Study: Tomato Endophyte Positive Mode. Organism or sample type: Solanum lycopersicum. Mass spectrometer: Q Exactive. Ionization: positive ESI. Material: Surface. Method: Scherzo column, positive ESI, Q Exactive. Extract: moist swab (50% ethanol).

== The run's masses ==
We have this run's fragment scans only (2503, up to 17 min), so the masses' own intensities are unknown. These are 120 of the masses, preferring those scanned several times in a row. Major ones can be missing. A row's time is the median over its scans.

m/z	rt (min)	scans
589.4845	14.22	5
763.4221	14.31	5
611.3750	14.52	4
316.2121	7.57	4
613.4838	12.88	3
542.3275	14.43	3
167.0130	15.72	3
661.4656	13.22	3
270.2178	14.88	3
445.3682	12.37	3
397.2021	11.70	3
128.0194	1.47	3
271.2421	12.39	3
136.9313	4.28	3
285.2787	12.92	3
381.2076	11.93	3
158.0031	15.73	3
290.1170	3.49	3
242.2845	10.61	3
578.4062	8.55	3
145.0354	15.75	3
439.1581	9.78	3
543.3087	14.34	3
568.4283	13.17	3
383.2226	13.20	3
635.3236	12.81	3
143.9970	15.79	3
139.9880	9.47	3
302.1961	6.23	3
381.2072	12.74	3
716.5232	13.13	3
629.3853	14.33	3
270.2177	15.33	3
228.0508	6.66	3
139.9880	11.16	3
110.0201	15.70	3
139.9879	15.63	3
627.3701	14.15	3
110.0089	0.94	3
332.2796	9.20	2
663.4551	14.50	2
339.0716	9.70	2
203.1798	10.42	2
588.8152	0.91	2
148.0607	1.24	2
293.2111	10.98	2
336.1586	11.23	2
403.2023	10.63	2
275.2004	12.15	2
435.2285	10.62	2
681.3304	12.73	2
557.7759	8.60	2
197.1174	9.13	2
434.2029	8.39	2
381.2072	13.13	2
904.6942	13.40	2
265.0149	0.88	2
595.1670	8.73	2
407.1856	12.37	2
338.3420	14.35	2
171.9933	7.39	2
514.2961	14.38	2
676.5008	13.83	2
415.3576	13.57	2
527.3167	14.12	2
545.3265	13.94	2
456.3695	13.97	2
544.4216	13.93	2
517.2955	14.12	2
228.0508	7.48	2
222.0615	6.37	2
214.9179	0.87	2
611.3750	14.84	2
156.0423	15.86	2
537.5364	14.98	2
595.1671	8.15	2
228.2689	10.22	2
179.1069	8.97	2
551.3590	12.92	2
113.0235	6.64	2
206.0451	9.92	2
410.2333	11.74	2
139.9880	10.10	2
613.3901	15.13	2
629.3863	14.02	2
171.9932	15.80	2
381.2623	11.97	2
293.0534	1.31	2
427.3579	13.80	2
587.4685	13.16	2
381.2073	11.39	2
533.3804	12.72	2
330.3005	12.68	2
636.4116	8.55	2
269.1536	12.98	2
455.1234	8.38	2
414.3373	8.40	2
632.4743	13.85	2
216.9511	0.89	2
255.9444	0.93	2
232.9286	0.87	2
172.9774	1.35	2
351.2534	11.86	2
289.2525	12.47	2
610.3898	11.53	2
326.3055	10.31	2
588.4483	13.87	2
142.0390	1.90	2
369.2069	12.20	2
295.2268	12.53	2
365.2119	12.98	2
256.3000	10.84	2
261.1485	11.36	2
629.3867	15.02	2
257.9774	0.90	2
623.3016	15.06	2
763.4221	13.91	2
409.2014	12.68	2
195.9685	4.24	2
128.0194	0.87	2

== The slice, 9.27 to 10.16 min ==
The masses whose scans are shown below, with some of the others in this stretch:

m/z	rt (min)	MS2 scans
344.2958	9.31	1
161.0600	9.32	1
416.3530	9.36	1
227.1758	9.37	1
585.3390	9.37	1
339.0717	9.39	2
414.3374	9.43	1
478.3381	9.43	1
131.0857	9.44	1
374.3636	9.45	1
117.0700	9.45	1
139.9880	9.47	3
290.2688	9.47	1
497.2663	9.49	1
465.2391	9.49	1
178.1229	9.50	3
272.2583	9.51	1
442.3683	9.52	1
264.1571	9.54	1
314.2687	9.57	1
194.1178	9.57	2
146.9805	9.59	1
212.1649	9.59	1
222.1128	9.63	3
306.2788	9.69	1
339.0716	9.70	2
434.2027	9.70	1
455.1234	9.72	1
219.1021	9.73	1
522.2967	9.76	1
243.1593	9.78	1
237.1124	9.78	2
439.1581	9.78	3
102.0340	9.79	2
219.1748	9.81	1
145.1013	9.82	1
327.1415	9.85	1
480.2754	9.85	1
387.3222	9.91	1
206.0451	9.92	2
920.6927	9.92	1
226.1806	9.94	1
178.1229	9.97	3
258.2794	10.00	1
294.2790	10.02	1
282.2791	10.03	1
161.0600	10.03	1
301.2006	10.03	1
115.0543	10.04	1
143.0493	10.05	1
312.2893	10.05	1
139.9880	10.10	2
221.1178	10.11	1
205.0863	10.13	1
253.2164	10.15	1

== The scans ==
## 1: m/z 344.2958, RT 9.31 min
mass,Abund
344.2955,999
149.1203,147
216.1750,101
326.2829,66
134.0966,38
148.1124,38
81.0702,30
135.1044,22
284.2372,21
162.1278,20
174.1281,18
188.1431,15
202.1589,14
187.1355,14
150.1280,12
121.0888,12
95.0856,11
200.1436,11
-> Ion formula probably C23H38NO+.
Fragment ions:
  81.0702: C6H9+
  95.0856: C7H11+
  134.0966: C9H12N+
  135.1044: C9H13N+•
  148.1124: C10H14N+ loss of C13H24O
  149.1203: C10H15N+•
  150.1280: C10H16N+ loss of C13H22O
  162.1278: C11H16N+ loss of C12H22O
  174.1281: C12H16N+ loss of C11H22O
  188.1431: C13H18N+ loss of C10H20O
  200.1436: C14H18N+ loss of C9H20O
  202.1589: C14H20N+ loss of C9H18O
  216.1750: C15H22N+ loss of C8H16O
  284.2372: C20H30N+ loss of C3H8O
  344.2955: C23H38NO+ precursor

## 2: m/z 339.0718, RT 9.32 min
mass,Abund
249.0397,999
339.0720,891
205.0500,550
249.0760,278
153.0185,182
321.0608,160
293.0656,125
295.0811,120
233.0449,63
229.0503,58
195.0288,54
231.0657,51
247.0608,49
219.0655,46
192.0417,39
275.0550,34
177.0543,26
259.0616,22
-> Ion C15H15O9+, likely [M+H]+ of C15H14O9; structure open.
Fragment ions:
  153.0185: C7H5O4+ loss of C8H10O5
  195.0288: C9H7O5+ loss of C6H8O4
  205.0500: C11H9O4+ loss of C4H6O5
  219.0655: C12H11O4+ loss of C3H4O5
  229.0503: C13H9O4+ loss of C2H6O5
  231.0657: C13H11O4+ loss of C2H4O5
  233.0449: C12H9O5+ loss of C3H6O4
  247.0608: C13H11O5+ loss of C2H4O4
  249.0397: C12H9O6+ loss of C3H6O3
  249.0760: C13H13O5+ loss of C2H2O4
  293.0656: C14H13O7+ loss of CH2O2
  295.0811: C14H15O7+ loss of CO2
  321.0608: C15H13O8+ loss of H2O
  339.0720: C15H15O9+ precursor

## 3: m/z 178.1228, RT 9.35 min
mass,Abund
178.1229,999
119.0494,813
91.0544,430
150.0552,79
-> Ion formula C11H16NO+; adduct and structure open.
Possible structures for C11H16NO [M]+ (probability):
  [(E)-2-(4-hydroxyphenyl)ethenyl]-trimethylazanium, C[N+](C)(C)C=Cc1ccc(O)cc1: 0.12
  trimethyl(phenacyl)azanium, C[N+](C)(C)CC(=O)c1ccccc1: 0.10
  trimethyl-(4-methylbenzoyl)azanium, Cc1ccc(C(=O)[N+](C)(C)C)cc1: 0.06
  (2-formylphenyl)methyl-trimethylazanium, C[N+](C)(C)Cc1ccccc1C=O: 0.05
  none of these: 0.67
Fragment ions:
  91.0544: C7H7+ loss of C4H9NO
  119.0494: C8H7O+ loss of C3H9N
  178.1229: C11H16NO+ precursor

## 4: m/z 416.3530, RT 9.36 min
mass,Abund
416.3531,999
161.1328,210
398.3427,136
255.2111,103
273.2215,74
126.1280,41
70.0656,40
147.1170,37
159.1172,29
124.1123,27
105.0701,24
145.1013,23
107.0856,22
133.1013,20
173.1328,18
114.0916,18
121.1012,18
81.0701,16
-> Level 2: Tomatidine | C27H45NO2 | [M+H]+ | CC1CCC2(NC1)OC1CC3C4CCC5CC(O)CCC5(C)C4CCC3(C)C1C2C.
Fragment ions:
  70.0656: C4H8N+
  81.0701: C6H9+
  105.0701: C8H9+
  107.0856: C8H11+
  114.0916: C6H12NO+
  121.1012: C9H13+
  124.1123: C8H14N+
  126.1280: C8H16N+
  133.1013: C10H13+
  145.1013: C11H13+
  147.1170: C11H15+
  159.1172: C12H15+
  161.1328: C12H17+
  173.1328: C13H17+
  255.2111: C19H27+ loss of C8H19NO2
  273.2215: C19H29O+ loss of C8H17NO
  398.3427: C27H44NO+ loss of H2O
  416.3531: C27H46NO2+ precursor

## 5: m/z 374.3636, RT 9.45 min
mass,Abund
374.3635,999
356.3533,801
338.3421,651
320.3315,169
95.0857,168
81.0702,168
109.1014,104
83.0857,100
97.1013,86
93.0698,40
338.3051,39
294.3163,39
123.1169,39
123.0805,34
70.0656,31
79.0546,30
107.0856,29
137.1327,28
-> Ion C22H48NO3+, likely [M+H]+ of C22H47NO3; structure open.
Fragment ions:
  81.0702: C6H9+
  83.0857: C6H11+
  93.0698: C7H9+
  95.0857: C7H11+
  97.1013: C7H13+
  109.1014: C8H13+
  123.0805: C8H11O+
  123.1169: C9H15+
  294.3163: C20H40N+
  320.3315: C22H42N+ loss of 3 H2O
  338.3421: C22H44NO+ loss of 2 H2O
  356.3533: C22H46NO2+ loss of H2O
  374.3635: C22H48NO3+ precursor

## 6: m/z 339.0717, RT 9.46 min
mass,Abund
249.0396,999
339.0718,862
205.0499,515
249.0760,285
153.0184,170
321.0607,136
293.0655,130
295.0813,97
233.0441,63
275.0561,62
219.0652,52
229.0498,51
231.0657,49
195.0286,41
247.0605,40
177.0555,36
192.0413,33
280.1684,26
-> Ion C15H15O9+, likely [M+H]+ of C15H14O9; structure open.
Fragment ions:
  153.0184: C7H5O4+ loss of C8H10O5
  195.0286: C9H7O5+ loss of C6H8O4
  205.0499: C11H9O4+ loss of C4H6O5
  219.0652: C12H11O4+ loss of C3H4O5
  229.0498: C13H9O4+ loss of C2H6O5
  231.0657: C13H11O4+ loss of C2H4O5
  233.0441: C12H9O5+ loss of C3H6O4
  247.0605: C13H11O5+ loss of C2H4O4
  249.0396: C12H9O6+ loss of C3H6O3
  249.0760: C13H13O5+ loss of C2H2O4
  275.0561: C14H11O6+ loss of CH2O2 + H2O
  293.0655: C14H13O7+ loss of CH2O2
  295.0813: C14H15O7+ loss of CO2
  321.0607: C15H13O8+ loss of H2O
  339.0718: C15H15O9+ precursor

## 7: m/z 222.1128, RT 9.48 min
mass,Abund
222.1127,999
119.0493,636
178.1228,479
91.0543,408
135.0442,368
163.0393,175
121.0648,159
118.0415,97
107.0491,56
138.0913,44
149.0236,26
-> Ion formula C12H16NO3+; adduct and structure open.
Fragment ions:
  91.0543: C7H7+ loss of C5H9NO3
  107.0491: C7H7O+ loss of C5H9NO2
  118.0415: C8H6O+•
  119.0493: C8H7O+ loss of C4H9NO2
  121.0648: C8H9O+ loss of C4H7NO2
  135.0442: C8H7O2+ loss of C4H9NO
  138.0913: C8H12NO+ loss of C4H4O2
  149.0236: C8H5O3+ loss of C4H11N
  163.0393: C9H7O3+ loss of C3H9N
  178.1228: C11H16NO+ loss of CO2
  222.1127: C12H16NO3+ precursor

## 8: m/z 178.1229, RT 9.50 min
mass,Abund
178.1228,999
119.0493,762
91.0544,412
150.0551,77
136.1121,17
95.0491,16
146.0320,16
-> Ion formula C11H16NO+; adduct and structure open.
Possible structures for C11H16NO [M]+ (probability):
  [(E)-2-(4-hydroxyphenyl)ethenyl]-trimethylazanium, C[N+](C)(C)C=Cc1ccc(O)cc1: 0.12
  trimethyl(phenacyl)azanium, C[N+](C)(C)CC(=O)c1ccccc1: 0.10
  trimethyl-(4-methylbenzoyl)azanium, Cc1ccc(C(=O)[N+](C)(C)C)cc1: 0.06
  (2-formylphenyl)methyl-trimethylazanium, C[N+](C)(C)Cc1ccccc1C=O: 0.05
  none of these: 0.67
Fragment ions:
  91.0544: C7H7+ loss of C4H9NO
  119.0493: C8H7O+ loss of C3H9N
  178.1228: C11H16NO+ precursor

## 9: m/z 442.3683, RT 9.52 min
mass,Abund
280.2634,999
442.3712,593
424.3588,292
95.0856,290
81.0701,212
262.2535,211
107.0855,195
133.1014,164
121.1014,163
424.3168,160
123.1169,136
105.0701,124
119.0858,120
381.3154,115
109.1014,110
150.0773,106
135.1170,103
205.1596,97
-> Formula C29H47NO2 ([M+H]+), rings plus double bonds: 7. No structure assigned.
Fragment ions:
  81.0701: C6H9+
  95.0856: C7H11+
  105.0701: C8H9+
  107.0855: C8H11+
  109.1014: C8H13+
  119.0858: C9H11+
  121.1014: C9H13+
  123.1169: C9H15+
  133.1014: C10H13+
  135.1170: C10H15+
  205.1596: C14H21O+
  262.2535: C18H32N+ loss of C11H16O2
  280.2634: C18H34NO+ loss of C11H14O
  381.3154: C27H41O+ loss of C2H7NO
  424.3588: C29H46NO+ loss of H2O
  442.3712: C29H48NO2+ precursor

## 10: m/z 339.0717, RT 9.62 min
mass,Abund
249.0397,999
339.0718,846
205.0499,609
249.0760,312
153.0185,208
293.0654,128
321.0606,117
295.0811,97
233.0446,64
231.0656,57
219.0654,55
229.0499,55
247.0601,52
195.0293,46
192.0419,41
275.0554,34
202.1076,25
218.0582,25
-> Ion C15H15O9+, likely [M+H]+ of C15H14O9; structure open.
Fragment ions:
  153.0185: C7H5O4+ loss of C8H10O5
  195.0293: C9H7O5+ loss of C6H8O4
  205.0499: C11H9O4+ loss of C4H6O5
  219.0654: C12H11O4+ loss of C3H4O5
  229.0499: C13H9O4+ loss of C2H6O5
  231.0656: C13H11O4+ loss of C2H4O5
  233.0446: C12H9O5+ loss of C3H6O4
  247.0601: C13H11O5+ loss of C2H4O4
  249.0397: C12H9O6+ loss of C3H6O3
  249.0760: C13H13O5+ loss of C2H2O4
  293.0654: C14H13O7+ loss of CH2O2
  295.0811: C14H15O7+ loss of CO2
  321.0606: C15H13O8+ loss of H2O
  339.0718: C15H15O9+ precursor

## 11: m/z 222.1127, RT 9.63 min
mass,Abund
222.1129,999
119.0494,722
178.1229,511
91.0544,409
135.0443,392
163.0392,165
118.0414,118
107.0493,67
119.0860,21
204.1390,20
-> Ion formula C12H16NO3+; adduct and structure open.
Fragment ions:
  91.0544: C7H7+ loss of C5H9NO3
  107.0493: C7H7O+ loss of C5H9NO2
  118.0414: C8H6O+•
  119.0494: C8H7O+ loss of C4H9NO2
  135.0443: C8H7O2+ loss of C4H9NO
  163.0392: C9H7O3+ loss of C3H9N
  178.1229: C11H16NO+ loss of CO2
  222.1129: C12H16NO3+ precursor

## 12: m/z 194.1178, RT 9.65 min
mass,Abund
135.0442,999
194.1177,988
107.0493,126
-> Ion formula C11H16NO2+; adduct and structure open.
Fragment ions:
  107.0493: C7H7O+ loss of C4H9NO
  135.0442: C8H7O2+ loss of C3H9N
  194.1177: C11H16NO2+ precursor

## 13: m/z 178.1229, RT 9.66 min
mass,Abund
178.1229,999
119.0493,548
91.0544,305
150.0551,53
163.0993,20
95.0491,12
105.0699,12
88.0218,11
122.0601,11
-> Ion formula C11H16NO+; adduct and structure open.
Possible structures for C11H16NO [M]+ (probability):
  [(E)-2-(4-hydroxyphenyl)ethenyl]-trimethylazanium, C[N+](C)(C)C=Cc1ccc(O)cc1: 0.12
  trimethyl(phenacyl)azanium, C[N+](C)(C)CC(=O)c1ccccc1: 0.10
  trimethyl-(4-methylbenzoyl)azanium, Cc1ccc(C(=O)[N+](C)(C)C)cc1: 0.06
  (2-formylphenyl)methyl-trimethylazanium, C[N+](C)(C)Cc1ccccc1C=O: 0.05
  none of these: 0.67
Fragment ions:
  91.0544: C7H7+ loss of C4H9NO
  119.0493: C8H7O+ loss of C3H9N
  178.1229: C11H16NO+ precursor

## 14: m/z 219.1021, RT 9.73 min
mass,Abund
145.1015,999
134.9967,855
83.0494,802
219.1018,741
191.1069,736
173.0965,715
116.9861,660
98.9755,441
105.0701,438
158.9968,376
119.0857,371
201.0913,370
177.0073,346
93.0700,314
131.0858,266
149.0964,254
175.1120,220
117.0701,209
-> Ion formula C13H15O3+; adduct and structure open.
Possible structures for C13H16O4 [M+H-H2O]+ (probability):
  CC1(C)CC(=O)C2=C(C1)OC1(C)OC(=O)CC21: 0.05
  CC1(C)CC(=O)C2=C(C1)OC1OC(=O)CC21C: 0.05
  Waol A FD-211, CC=CC1OC2C(=CC1O)C(=O)OC2C=CC: 0.03
  none of these: 0.87
Fragment ions:
  83.0494: C5H7O+ loss of C8H8O2
  93.0700: C7H9+ loss of C6H6O3
  105.0701: C8H9+ loss of C5H6O3
  117.0701: C9H9+ loss of C4H6O3
  119.0857: C9H11+ loss of C4H4O3
  131.0858: C10H11+ loss of C3H4O3
  145.1015: C11H13+ loss of C2H2O3
  149.0964: C10H13O+ loss of C3H2O2
  173.0965: C12H13O+ loss of CH2O2
  175.1120: C12H15O+ loss of CO2
  191.1069: C12H15O2+ loss of CO
  201.0913: C13H13O2+ loss of H2O
  219.1018: C13H15O3+ precursor

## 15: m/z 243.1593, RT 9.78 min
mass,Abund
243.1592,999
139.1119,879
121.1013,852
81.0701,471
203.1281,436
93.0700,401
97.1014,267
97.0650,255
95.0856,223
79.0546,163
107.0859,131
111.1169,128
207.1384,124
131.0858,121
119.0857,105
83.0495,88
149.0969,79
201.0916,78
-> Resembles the [M+H]+ spectrum of 10-Methoxy-10-oxodecanoic acid (COC(=O)CCCCCCCCC(=O)O, m/z 217.1434); the precursor differs by +C2H2. Likely C13H22O4, observed as [M+H]+. Likely change: C2H2 more (two carbons and a double bond). The formula is firmer than the structure.
Fragment ions:
  79.0546: C6H7+ loss of C7H16O4
  81.0701: C6H9+ loss of C7H14O4
  83.0495: C5H7O+ loss of C8H16O3
  93.0700: C7H9+ loss of C6H14O4
  95.0856: C7H11+ loss of C6H12O4
  97.0650: C6H9O+ loss of C7H14O3
  97.1014: C7H13+ loss of C6H10O4
  107.0859: C8H11+ loss of C5H12O4
  111.1169: C8H15+ loss of C5H8O4
  119.0857: C9H11+
  121.1013: C9H13+ loss of C4H10O4
  131.0858: C10H11+
  139.1119: C9H15O+ loss of C4H8O3
  149.0969: C10H13O+
  203.1281: C10H19O4+ loss of C3H4
  243.1592: C13H23O4+ precursor

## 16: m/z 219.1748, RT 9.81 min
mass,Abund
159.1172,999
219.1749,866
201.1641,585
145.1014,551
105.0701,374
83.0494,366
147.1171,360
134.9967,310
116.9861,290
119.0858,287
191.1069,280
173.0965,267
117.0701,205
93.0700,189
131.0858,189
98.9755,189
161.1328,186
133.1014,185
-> Ion formula C15H23O+; adduct and structure open.
Fragment ions:
  83.0494: C5H7O+ loss of C10H16
  93.0700: C7H9+ loss of C8H14O
  105.0701: C8H9+ loss of C7H14O
  117.0701: C9H9+ loss of C6H14O
  119.0858: C9H11+ loss of C6H12O
  131.0858: C10H11+ loss of C5H12O
  133.1014: C10H13+ loss of C5H10O
  145.1014: C11H13+ loss of C4H10O
  147.1171: C11H15+ loss of C4H8O
  159.1172: C12H15+ loss of C3H8O
  161.1328: C12H17+ loss of C3H6O
  201.1641: C15H21+ loss of H2O
  219.1749: C15H23O+ precursor

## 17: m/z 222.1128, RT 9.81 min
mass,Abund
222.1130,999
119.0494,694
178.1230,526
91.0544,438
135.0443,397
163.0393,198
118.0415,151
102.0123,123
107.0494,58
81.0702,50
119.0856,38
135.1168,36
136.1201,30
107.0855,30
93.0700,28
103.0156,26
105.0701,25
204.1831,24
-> Ion formula C12H16NO3+; adduct and structure open.
Fragment ions:
  81.0702: C6H9+ loss of C6H7NO3
  91.0544: C7H7+ loss of C5H9NO3
  107.0494: C7H7O+ loss of C5H9NO2
  107.0855: C8H11+ loss of C4H5NO3
  118.0415: C8H6O+•
  119.0494: C8H7O+ loss of C4H9NO2
  119.0856: C9H11+ loss of C3H5NO3
  135.0443: C8H7O2+ loss of C4H9NO
  135.1168: C10H15+ loss of C2HNO3
  163.0393: C9H7O3+ loss of C3H9N
  178.1230: C11H16NO+ loss of CO2
  222.1130: C12H16NO3+ precursor

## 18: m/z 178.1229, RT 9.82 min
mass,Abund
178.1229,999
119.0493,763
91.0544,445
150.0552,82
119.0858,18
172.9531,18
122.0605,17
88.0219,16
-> Ion formula C11H16NO+; adduct and structure open.
Possible structures for C11H16NO [M]+ (probability):
  [(E)-2-(4-hydroxyphenyl)ethenyl]-trimethylazanium, C[N+](C)(C)C=Cc1ccc(O)cc1: 0.12
  trimethyl(phenacyl)azanium, C[N+](C)(C)CC(=O)c1ccccc1: 0.10
  trimethyl-(4-methylbenzoyl)azanium, Cc1ccc(C(=O)[N+](C)(C)C)cc1: 0.06
  (2-formylphenyl)methyl-trimethylazanium, C[N+](C)(C)Cc1ccccc1C=O: 0.05
  none of these: 0.67
Fragment ions:
  91.0544: C7H7+ loss of C4H9NO
  119.0493: C8H7O+ loss of C3H9N
  178.1229: C11H16NO+ precursor

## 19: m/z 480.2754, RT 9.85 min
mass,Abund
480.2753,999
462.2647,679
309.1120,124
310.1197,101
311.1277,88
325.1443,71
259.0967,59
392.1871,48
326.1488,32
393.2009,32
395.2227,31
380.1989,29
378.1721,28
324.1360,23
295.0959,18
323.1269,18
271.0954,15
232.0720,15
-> Ion formula probably C29H38NO5+.
Fragment ions:
  259.0967: C15H15O4+
  309.1120: C19H17O4+ loss of C10H21NO
  310.1197: C19H18O4+•
  311.1277: C19H19O4+ loss of C10H19NO
  325.1443: C20H21O4+ loss of C9H17NO
  378.1721: C23H24NO4+ loss of C6H14O
  392.1871: C24H26NO4+ loss of C5H12O
  395.2227: C25H31O4+ loss of C4H7NO
  462.2647: C29H36NO4+ loss of H2O
  480.2753: C29H38NO5+ precursor

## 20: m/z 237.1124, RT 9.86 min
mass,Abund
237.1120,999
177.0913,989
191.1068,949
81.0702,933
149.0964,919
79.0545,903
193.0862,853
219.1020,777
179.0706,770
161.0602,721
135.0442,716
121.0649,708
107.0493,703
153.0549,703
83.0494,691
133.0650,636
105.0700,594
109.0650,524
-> Ion formula C13H17O4+; adduct and structure open.
Fragment ions:
  79.0545: C6H7+ loss of C7H10O4
  81.0702: C6H9+ loss of C7H8O4
  83.0494: C5H7O+ loss of C8H10O3
  105.0700: C8H9+ loss of C5H8O4
  107.0493: C7H7O+ loss of C6H10O3
  109.0650: C7H9O+ loss of C6H8O3
  121.0649: C8H9O+ loss of C5H8O3
  133.0650: C9H9O+ loss of C4H8O3
  135.0442: C8H7O2+ loss of C5H10O2
  149.0964: C10H13O+ loss of C3H4O3
  153.0549: C8H9O3+ loss of C5H8O
  161.0602: C10H9O2+ loss of C3H8O2
  177.0913: C11H13O2+ loss of C2H4O2
  179.0706: C10H11O3+ loss of C3H6O
  191.1068: C12H15O2+ loss of CH2O2
  193.0862: C11H13O3+ loss of C2H4O
  219.1020: C13H15O3+ loss of H2O
  237.1120: C13H17O4+ precursor

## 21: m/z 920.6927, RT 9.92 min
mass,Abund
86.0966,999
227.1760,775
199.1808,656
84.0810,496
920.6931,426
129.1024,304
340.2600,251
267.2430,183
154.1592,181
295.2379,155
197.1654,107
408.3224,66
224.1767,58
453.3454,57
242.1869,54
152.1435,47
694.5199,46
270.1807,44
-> Fragments with one fitting formula: 154.1592 C10H20N+, 129.1024 C6H13N2O+, 86.0966 C5H12N+, 84.0810 C5H10N+. Commonly read as 86.0966 (leucine or isoleucine immonium), 84.0810 (lysine or pipecolate immonium), though other structures fit. No confident formula. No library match.

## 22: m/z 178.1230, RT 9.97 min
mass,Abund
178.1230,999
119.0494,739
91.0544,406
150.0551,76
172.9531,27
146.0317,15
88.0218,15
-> Ion formula C11H16NO+; adduct and structure open.
Possible structures for C11H16NO [M]+ (probability):
  [(E)-2-(4-hydroxyphenyl)ethenyl]-trimethylazanium, C[N+](C)(C)C=Cc1ccc(O)cc1: 0.12
  trimethyl(phenacyl)azanium, C[N+](C)(C)CC(=O)c1ccccc1: 0.10
  trimethyl-(4-methylbenzoyl)azanium, Cc1ccc(C(=O)[N+](C)(C)C)cc1: 0.06
  (2-formylphenyl)methyl-trimethylazanium, C[N+](C)(C)Cc1ccccc1C=O: 0.05
  none of these: 0.67
Fragment ions:
  91.0544: C7H7+ loss of C4H9NO
  119.0494: C8H7O+ loss of C3H9N
  178.1230: C11H16NO+ precursor

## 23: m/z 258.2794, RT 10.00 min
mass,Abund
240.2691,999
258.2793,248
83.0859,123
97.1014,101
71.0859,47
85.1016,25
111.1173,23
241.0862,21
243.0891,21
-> Ion C16H36NO+, likely [M+H]+ of C16H35NO; structure open.
Possible structures for C16H35NO [M+H]+ (probability):
  1-aminohexadecan-2-ol, CCCCCCCCCCCCCCC(O)CN: 0.22
  CCCCCCCCCCCCC(O)CCCN (in silico): 0.03
  none of these: 0.75
Fragment ions:
  71.0859: C5H11+ loss of C11H25NO
  83.0859: C6H11+
  97.1014: C7H13+
  240.2691: C16H34N+ loss of H2O
  258.2793: C16H36NO+ precursor

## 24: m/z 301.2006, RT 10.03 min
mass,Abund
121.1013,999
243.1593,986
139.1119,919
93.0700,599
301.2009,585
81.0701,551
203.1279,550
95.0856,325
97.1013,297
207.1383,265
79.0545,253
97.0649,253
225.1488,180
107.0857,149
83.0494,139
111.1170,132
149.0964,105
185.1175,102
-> Formula C16H28O5 ([M+H]+), rings plus double bonds: 3. No structure assigned.
Fragment ions:
  79.0545: C6H7+
  81.0701: C6H9+
  83.0494: C5H7O+
  93.0700: C7H9+
  95.0856: C7H11+
  97.0649: C6H9O+
  97.1013: C7H13+
  107.0857: C8H11+ loss of C8H18O5
  111.1170: C8H15+ loss of C8H14O5
  121.1013: C9H13+ loss of C7H16O5
  139.1119: C9H15O+ loss of C7H14O4
  149.0964: C10H13O+
  185.1175: C10H17O3+ loss of C6H12O2
  203.1279: C10H19O4+ loss of C6H10O
  207.1383: C13H19O2+
  225.1488: C13H21O3+ loss of C3H8O2
  243.1593: C13H23O4+ loss of C3H6O
  301.2009: C16H29O5+ precursor

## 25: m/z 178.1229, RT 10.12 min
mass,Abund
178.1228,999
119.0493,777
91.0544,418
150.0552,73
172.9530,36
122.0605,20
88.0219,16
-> Ion formula C11H16NO+; adduct and structure open.
Possible structures for C11H16NO [M]+ (probability):
  [(E)-2-(4-hydroxyphenyl)ethenyl]-trimethylazanium, C[N+](C)(C)C=Cc1ccc(O)cc1: 0.12
  trimethyl(phenacyl)azanium, C[N+](C)(C)CC(=O)c1ccccc1: 0.10
  trimethyl-(4-methylbenzoyl)azanium, Cc1ccc(C(=O)[N+](C)(C)C)cc1: 0.06
  (2-formylphenyl)methyl-trimethylazanium, C[N+](C)(C)Cc1ccccc1C=O: 0.05
  none of these: 0.67
Fragment ions:
  91.0544: C7H7+ loss of C4H9NO
  119.0493: C8H7O+ loss of C3H9N
  178.1228: C11H16NO+ precursor

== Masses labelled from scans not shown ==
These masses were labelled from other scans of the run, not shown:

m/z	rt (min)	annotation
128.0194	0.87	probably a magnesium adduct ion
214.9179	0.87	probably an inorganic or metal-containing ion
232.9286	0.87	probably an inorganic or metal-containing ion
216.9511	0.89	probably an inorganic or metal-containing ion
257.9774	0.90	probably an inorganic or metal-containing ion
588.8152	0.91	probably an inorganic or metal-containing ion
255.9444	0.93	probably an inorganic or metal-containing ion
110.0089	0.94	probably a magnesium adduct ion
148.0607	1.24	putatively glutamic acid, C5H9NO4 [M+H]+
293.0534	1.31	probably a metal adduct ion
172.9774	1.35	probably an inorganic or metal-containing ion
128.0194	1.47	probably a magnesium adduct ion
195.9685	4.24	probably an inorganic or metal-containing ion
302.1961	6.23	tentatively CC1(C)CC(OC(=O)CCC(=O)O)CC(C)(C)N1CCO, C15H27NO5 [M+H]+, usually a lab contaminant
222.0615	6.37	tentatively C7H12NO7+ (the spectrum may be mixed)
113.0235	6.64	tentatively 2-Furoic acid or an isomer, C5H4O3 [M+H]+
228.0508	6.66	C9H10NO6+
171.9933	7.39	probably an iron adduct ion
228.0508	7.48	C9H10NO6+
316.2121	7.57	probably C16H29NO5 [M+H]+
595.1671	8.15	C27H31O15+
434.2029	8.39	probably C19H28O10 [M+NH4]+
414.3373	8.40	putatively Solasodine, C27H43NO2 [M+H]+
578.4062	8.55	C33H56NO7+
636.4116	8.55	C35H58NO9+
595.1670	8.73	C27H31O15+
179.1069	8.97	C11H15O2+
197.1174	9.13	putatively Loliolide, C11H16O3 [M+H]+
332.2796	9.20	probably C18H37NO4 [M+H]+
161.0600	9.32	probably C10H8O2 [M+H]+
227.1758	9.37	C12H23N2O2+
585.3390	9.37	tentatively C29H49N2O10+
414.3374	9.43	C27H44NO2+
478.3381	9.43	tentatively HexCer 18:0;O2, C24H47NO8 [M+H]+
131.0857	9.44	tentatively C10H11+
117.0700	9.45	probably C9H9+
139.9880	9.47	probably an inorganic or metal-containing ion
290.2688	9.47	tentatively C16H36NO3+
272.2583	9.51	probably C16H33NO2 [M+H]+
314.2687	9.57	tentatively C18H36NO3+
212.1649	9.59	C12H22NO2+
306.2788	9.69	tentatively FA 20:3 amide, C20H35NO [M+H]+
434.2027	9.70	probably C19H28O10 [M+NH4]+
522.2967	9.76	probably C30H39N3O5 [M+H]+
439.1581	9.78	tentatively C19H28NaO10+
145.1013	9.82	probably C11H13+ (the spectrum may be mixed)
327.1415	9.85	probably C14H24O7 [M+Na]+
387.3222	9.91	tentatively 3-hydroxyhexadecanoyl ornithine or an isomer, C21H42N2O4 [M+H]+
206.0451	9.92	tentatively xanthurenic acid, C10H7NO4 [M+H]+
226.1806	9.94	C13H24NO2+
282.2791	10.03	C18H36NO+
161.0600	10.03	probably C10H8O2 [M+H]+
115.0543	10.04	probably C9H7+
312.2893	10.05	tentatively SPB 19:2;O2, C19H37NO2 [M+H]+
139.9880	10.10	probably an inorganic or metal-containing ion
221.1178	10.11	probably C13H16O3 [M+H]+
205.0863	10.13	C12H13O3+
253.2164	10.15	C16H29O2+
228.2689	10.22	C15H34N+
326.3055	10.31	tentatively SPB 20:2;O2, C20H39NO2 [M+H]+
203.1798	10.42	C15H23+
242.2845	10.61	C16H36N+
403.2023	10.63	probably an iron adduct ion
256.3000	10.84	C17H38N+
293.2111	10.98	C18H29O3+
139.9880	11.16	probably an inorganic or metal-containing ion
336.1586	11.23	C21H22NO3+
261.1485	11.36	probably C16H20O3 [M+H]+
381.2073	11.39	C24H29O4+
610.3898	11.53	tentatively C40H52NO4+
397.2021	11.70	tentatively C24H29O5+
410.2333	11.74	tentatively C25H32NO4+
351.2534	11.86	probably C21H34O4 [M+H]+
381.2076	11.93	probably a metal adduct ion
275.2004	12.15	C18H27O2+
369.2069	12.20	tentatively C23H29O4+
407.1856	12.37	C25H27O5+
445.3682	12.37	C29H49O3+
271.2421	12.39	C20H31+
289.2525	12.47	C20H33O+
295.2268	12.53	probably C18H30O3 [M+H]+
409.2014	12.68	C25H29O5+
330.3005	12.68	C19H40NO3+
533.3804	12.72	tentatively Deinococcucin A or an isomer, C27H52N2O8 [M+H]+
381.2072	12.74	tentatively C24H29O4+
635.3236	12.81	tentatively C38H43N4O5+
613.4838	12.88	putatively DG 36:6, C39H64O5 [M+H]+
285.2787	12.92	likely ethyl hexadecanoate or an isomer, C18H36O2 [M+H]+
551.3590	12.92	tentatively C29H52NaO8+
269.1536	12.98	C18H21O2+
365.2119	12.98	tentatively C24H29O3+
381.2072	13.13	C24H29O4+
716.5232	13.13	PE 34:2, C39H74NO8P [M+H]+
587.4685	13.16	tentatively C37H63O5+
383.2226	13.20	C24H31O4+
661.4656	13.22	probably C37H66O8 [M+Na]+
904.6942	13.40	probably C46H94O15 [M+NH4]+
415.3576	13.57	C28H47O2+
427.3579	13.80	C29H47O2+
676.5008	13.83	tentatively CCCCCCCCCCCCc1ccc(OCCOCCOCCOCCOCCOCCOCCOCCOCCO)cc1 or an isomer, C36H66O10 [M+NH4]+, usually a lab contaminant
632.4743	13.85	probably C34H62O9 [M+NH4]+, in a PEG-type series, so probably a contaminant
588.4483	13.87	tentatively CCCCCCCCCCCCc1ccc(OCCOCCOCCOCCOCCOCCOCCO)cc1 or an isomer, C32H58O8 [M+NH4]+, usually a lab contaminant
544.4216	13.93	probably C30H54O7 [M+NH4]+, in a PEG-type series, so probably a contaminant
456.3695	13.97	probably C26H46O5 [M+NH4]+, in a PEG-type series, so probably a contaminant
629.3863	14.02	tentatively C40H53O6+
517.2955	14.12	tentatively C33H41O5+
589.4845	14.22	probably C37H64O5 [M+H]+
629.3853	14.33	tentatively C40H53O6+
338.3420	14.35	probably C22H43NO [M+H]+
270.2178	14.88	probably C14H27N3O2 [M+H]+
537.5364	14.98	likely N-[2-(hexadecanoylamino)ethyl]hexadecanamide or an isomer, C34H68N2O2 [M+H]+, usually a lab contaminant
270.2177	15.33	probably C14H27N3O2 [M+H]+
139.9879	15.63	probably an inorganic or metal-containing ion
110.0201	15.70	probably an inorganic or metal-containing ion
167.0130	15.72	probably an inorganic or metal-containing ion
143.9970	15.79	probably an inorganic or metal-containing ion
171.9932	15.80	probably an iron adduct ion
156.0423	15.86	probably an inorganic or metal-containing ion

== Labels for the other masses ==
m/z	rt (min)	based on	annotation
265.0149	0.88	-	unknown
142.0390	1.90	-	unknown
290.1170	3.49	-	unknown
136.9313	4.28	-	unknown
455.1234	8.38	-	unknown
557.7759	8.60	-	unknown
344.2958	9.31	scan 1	tentatively C23H38NO+
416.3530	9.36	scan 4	putatively Tomatidine, C27H45NO2 [M+H]+
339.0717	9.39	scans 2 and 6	probably C15H14O9 [M+H]+
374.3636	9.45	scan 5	probably C22H47NO3 [M+H]+
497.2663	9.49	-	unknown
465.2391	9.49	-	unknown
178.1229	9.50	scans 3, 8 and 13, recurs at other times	C11H16NO+ (perhaps background, or a peak's tail)
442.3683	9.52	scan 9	probably C29H47NO2 [M+H]+
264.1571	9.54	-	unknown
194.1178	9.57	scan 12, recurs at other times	C11H16NO2+ (perhaps background, or a peak's tail)
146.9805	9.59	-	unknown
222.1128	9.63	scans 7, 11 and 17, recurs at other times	C12H16NO3+ (perhaps background, or a peak's tail)
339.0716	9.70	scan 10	probably C15H14O9 [M+H]+
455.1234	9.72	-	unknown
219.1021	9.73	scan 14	C13H15O3+
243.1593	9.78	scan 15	probably C13H22O4 [M+H]+
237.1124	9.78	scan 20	C13H17O4+
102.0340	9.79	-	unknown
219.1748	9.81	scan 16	C15H23O+
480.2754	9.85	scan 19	tentatively C29H38NO5+
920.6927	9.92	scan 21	unknown
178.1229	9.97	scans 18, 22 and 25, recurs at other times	C11H16NO+ (perhaps background, or a peak's tail)
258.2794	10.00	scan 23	probably C16H35NO [M+H]+
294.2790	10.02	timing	probably [M+H-H2O]+ of the molecule that gives 312.2893 (tentatively SPB 19:2;O2)
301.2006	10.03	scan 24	probably C16H28O5 [M+H]+
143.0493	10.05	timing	probably [M+H-H2O]+ of the molecule that gives 161.0600 (C10H8O2)
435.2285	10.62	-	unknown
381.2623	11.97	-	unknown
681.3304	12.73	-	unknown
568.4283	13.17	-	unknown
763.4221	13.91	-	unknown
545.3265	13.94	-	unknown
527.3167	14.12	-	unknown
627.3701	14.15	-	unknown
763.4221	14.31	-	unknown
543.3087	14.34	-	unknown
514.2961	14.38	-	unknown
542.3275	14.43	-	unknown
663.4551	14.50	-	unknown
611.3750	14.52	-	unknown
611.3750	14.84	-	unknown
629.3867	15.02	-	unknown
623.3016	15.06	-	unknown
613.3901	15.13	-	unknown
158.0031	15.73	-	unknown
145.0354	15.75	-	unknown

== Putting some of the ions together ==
- At 10.03 min, 2 masses probably come from one molecule, C10H8O2: 161.0600 [M+H]+ and 143.0493 [M+H-H2O]+.
- At 10.05 min, 2 masses probably come from one molecule, tentatively SPB 19:2;O2 (C19H37NO2): 312.2893 [M+H]+ and 294.2790 [M+H-H2O]+.